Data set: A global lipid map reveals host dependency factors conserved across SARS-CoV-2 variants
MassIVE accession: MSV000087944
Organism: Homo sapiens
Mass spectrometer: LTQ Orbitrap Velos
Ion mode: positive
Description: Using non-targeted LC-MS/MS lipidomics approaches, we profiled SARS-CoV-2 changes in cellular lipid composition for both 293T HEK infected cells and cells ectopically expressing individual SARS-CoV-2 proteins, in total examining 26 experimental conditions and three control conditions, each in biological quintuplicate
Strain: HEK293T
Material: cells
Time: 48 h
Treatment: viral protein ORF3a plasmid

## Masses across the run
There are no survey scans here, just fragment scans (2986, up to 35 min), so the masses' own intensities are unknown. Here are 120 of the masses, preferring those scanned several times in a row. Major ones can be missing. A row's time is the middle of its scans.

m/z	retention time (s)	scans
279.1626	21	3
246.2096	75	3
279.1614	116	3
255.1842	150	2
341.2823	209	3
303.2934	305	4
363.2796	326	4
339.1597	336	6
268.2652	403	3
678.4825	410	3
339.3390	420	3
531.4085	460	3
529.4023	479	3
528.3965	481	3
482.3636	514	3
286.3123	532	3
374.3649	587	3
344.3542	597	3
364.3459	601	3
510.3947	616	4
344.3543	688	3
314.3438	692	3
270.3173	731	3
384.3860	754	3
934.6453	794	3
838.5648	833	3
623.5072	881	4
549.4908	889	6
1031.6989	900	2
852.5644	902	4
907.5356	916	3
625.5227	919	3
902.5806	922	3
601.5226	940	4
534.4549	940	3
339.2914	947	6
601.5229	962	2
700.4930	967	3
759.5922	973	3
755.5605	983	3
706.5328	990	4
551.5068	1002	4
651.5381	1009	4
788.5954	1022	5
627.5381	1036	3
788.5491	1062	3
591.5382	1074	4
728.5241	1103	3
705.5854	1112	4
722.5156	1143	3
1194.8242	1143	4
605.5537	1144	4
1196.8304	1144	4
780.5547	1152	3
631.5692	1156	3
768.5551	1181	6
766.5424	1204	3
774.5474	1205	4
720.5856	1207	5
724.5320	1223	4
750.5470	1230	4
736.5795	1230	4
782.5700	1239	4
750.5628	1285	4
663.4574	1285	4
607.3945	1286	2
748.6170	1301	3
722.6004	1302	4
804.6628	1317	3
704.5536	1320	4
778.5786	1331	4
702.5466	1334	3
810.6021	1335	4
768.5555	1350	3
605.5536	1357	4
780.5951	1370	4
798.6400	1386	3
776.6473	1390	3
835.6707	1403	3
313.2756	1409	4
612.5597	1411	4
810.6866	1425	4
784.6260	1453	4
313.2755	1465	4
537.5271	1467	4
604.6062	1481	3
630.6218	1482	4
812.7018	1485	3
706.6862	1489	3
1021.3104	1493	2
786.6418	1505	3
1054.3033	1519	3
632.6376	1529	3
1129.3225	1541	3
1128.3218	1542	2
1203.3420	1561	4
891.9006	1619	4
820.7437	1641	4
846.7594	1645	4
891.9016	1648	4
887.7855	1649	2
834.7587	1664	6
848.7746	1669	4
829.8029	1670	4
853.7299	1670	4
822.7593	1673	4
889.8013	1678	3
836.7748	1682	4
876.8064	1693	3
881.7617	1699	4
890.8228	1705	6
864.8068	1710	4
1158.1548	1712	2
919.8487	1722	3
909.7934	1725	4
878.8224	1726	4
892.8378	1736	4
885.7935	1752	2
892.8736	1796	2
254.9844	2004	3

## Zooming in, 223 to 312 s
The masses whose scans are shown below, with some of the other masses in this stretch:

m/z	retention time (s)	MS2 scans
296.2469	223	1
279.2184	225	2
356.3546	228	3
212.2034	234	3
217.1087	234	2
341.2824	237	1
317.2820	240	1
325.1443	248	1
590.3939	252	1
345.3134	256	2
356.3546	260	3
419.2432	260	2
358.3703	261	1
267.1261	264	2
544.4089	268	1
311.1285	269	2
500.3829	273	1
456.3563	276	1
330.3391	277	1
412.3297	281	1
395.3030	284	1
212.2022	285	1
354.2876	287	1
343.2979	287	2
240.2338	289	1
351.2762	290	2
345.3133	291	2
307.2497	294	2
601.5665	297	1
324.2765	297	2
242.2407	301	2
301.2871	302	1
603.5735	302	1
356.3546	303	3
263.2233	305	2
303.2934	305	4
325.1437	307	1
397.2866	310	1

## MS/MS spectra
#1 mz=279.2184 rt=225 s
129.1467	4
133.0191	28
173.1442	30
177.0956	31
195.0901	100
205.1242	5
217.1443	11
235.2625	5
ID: The ion is C14H31O5+. A better scan would help confirm this. Much of the strong signal is not assigned to this ion.

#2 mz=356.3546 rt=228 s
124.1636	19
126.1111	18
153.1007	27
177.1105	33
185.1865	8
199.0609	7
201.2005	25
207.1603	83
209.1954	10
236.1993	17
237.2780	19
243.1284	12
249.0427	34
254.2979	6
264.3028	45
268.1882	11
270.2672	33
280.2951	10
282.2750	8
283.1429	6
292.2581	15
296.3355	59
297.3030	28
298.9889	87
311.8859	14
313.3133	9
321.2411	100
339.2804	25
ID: Tentative composition C22H46NO2+. Much of the strong signal is not assigned to this ion.

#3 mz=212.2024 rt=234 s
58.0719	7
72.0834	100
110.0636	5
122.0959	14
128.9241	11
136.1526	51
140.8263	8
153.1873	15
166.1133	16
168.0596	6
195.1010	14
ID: Tentative composition C13H26NO+. A better scan would help confirm this. Much of the strong signal is not assigned to this ion.

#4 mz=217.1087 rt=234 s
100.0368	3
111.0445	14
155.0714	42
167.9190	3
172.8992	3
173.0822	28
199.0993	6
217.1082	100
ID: Neutral losses: H2O to 199.0993. Tentative formulas, best first: C10H17O5+, score 0.89. The first would be C10H16O5 as [M+H]+. If C10H17O5+: assigned product ions: 173.0822 C8H13O4+, 155.0714 C8H11O3+, 111.0445 C6H7O2+. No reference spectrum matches.

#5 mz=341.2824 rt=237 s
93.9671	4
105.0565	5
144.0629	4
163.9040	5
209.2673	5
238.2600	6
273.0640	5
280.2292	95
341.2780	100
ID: Tentative formulas, best first: C19H37N2O3+, score 0.28. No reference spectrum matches.

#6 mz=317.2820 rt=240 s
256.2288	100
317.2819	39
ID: Tentative composition C17H37N2O3+. A better scan would help confirm this. Estimated probability 0.70.
Fragment ions: 256.2288 C15H30NO2+ (loss of C2H7NO); 317.2819 C17H37N2O3+ (precursor)

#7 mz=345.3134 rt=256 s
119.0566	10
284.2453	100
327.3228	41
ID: Tentative composition C19H41N2O3+. A better scan would help confirm this.

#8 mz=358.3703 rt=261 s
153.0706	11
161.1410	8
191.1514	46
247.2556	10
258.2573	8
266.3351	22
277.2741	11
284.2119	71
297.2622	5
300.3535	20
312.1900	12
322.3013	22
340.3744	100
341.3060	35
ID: Tentative composition C22H48NO2+. A better scan would help confirm this. Much of the strong signal is not assigned to this ion.

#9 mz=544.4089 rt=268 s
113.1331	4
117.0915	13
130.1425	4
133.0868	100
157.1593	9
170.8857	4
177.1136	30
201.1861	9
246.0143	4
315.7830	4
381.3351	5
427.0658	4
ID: Tentatively CCCCCCCCOCCOCCOCCOCCOCCOCCOCCOCCOCCO (C26H54O10, [M+NH4]+). Estimated probability 0.54. Likely class: Organooxygen compounds.
Fragment ions: 113.1331 C8H17+; 117.0915 C6H13O2+; 133.0868 C6H13O3+; 157.1593 C10H21O+; 177.1136 C8H17O4+; 201.1861 C12H25O2+
Possible structures for C26H54O10 [M+NH4]+ (probability): CCCCCCCCOCCOCCOCCOCCOCCOCCOCCOCCOCCO 54%; CCCCC(CC)COCCOCCOCCOCCOCCOCCOCCOCCOCCO 6%; something else 40%

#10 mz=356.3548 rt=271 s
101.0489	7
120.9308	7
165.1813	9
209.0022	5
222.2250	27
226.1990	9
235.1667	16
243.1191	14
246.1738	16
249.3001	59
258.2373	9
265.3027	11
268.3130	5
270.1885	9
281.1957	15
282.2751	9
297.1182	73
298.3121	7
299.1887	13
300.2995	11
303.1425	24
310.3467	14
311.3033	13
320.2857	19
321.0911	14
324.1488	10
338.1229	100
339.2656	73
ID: Tentative composition C22H46NO2+. A better scan would help confirm this. Much of the strong signal is not assigned to this ion.

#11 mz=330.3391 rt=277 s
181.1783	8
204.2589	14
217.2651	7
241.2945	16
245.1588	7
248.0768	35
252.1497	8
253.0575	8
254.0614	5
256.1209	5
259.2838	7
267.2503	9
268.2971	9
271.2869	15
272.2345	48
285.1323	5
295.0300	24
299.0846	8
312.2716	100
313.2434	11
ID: Tentative composition C20H44NO2+. A better scan would help confirm this. Much of the strong signal is not assigned to this ion.

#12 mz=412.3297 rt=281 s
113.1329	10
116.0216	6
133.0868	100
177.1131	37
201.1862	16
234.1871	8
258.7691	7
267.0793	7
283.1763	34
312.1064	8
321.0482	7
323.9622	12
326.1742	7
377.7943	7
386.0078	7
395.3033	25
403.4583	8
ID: Tentatively CCCCCCCCOCCOCCOCCOCCOCCOCCO (C20H42O7, [M+NH4]+). Estimated probability 0.51. Likely class: Organooxygen compounds.
Fragment ions: 113.1329 C8H17+; 133.0868 C6H13O3+; 177.1131 C8H17O4+; 201.1862 C12H25O2+; 283.1763 C12H27O7+; 395.3033 C20H43O7+ (loss of NH3)
Possible structures for C20H42O7 [M+NH4]+ (probability): CCCCCCCCOCCOCCOCCOCCOCCOCCO 51%; something else 49%

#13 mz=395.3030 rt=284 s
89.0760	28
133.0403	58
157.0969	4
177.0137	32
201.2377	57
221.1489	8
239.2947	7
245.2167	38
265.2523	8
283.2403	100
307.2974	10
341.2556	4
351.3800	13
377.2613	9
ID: Elutes with scan 12, and together they fit one molecule, C20H42O7, as [M+NH4]+ there and [M+H]+ here. The ion is then C20H43O7+.

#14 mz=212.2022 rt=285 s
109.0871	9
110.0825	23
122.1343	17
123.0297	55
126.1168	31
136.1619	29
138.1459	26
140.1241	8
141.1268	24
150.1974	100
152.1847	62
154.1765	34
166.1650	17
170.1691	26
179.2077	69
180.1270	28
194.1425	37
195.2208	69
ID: Tentative composition C13H26NO+. A better scan would help confirm this. Much of the strong signal is not assigned to this ion.

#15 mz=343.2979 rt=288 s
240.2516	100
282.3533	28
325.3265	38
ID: The ion is C19H39N2O3+. A better scan would help confirm this.

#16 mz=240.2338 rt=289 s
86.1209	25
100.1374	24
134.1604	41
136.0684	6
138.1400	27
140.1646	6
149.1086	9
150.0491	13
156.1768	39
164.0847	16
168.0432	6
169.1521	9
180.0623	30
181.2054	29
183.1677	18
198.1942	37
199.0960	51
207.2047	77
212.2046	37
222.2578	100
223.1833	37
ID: Tentative composition C15H30NO+. A better scan would help confirm this. Much of the strong signal is not assigned to this ion.

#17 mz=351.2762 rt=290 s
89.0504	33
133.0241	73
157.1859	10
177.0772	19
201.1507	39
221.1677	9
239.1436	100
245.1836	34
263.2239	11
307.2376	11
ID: The ion is C18H39O6+. A better scan would help confirm this. Much of the strong signal is not assigned to this ion.

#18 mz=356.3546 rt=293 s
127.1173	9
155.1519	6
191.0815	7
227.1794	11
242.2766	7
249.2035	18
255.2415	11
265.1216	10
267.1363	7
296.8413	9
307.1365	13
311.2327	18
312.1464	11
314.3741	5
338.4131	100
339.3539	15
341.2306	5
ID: Tentative composition C22H46NO2+. Much of the strong signal is not assigned to this ion.

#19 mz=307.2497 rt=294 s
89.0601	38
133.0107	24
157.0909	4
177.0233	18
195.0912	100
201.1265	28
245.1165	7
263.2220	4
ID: The ion is C16H35O5+. A better scan would help confirm this. Much of the strong signal is not assigned to this ion.

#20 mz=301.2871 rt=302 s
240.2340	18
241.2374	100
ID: Tentative composition C17H37N2O2+. A better scan would help confirm this. Much of the strong signal is not assigned to this ion.

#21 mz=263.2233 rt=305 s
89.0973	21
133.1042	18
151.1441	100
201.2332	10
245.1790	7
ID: The ion is C14H31O4+. A better scan would help confirm this. Much of the strong signal is not assigned to this ion.

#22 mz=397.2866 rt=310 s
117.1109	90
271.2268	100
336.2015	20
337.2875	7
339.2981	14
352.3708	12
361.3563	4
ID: Tentative composition C25H37N2O2+. A better scan would help confirm this. Much of the strong signal is not assigned to this ion.

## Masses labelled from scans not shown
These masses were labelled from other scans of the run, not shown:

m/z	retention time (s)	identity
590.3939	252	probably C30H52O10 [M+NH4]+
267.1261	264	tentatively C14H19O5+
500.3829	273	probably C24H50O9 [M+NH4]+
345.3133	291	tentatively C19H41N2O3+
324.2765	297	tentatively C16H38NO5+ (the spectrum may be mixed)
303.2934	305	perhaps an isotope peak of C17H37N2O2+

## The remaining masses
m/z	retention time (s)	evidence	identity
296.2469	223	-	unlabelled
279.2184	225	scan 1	probably C14H31O5+ (the spectrum may be mixed)
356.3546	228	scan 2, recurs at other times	tentatively C22H46NO2+ (the spectrum may be mixed) (perhaps background, or a peak's tail)
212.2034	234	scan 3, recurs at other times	tentatively C13H26NO+ (the spectrum may be mixed) (perhaps background, or a peak's tail)
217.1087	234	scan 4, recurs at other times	unlabelled (perhaps background, or a peak's tail)
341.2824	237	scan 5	unlabelled
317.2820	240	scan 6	tentatively C17H37N2O3+
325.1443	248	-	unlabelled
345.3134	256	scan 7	tentatively C19H41N2O3+
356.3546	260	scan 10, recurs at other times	tentatively C22H46NO2+ (the spectrum may be mixed) (perhaps background, or a peak's tail)
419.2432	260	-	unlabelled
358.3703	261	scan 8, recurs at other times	tentatively C22H48NO2+ (the spectrum may be mixed) (perhaps background, or a peak's tail)
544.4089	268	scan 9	tentatively CCCCCCCCOCCOCCOCCOCCOCCOCCOCCOCCOCCO, C26H54O10 [M+NH4]+, usually a lab contaminant
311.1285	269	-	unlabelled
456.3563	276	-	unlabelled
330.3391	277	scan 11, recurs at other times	tentatively C20H44NO2+ (the spectrum may be mixed) (perhaps background, or a peak's tail)
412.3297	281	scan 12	tentatively CCCCCCCCOCCOCCOCCOCCOCCOCCO, C20H42O7 [M+NH4]+, usually a lab contaminant
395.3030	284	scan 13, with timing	probably [M+H]+ of the molecule that gives 412.3297 (tentatively CCCCCCCCOCCOCCOCCOCCOCCOCCO), usually a lab contaminant
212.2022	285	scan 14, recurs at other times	tentatively C13H26NO+ (the spectrum may be mixed) (perhaps background, or a peak's tail)
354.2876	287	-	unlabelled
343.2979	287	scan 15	probably C19H39N2O3+
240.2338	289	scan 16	tentatively C15H30NO+ (the spectrum may be mixed)
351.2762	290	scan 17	probably C18H39O6+ (the spectrum may be mixed)
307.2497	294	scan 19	probably C16H35O5+ (the spectrum may be mixed)
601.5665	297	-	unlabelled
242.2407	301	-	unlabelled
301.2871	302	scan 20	tentatively C17H37N2O2+ (the spectrum may be mixed)
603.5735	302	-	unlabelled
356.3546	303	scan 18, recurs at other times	tentatively C22H46NO2+ (the spectrum may be mixed) (perhaps background, or a peak's tail)
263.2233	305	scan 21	probably C14H31O4+ (the spectrum may be mixed)
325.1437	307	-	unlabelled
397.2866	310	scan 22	tentatively C25H37N2O2+ (the spectrum may be mixed)

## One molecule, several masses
- At 281 s, 2 masses probably come from one molecule, tentatively CCCCCCCCOCCOCCOCCOCCOCCOCCO (C20H42O7), usually a lab contaminant: 412.3297 [M+NH4]+ and 395.3030 [M+H]+.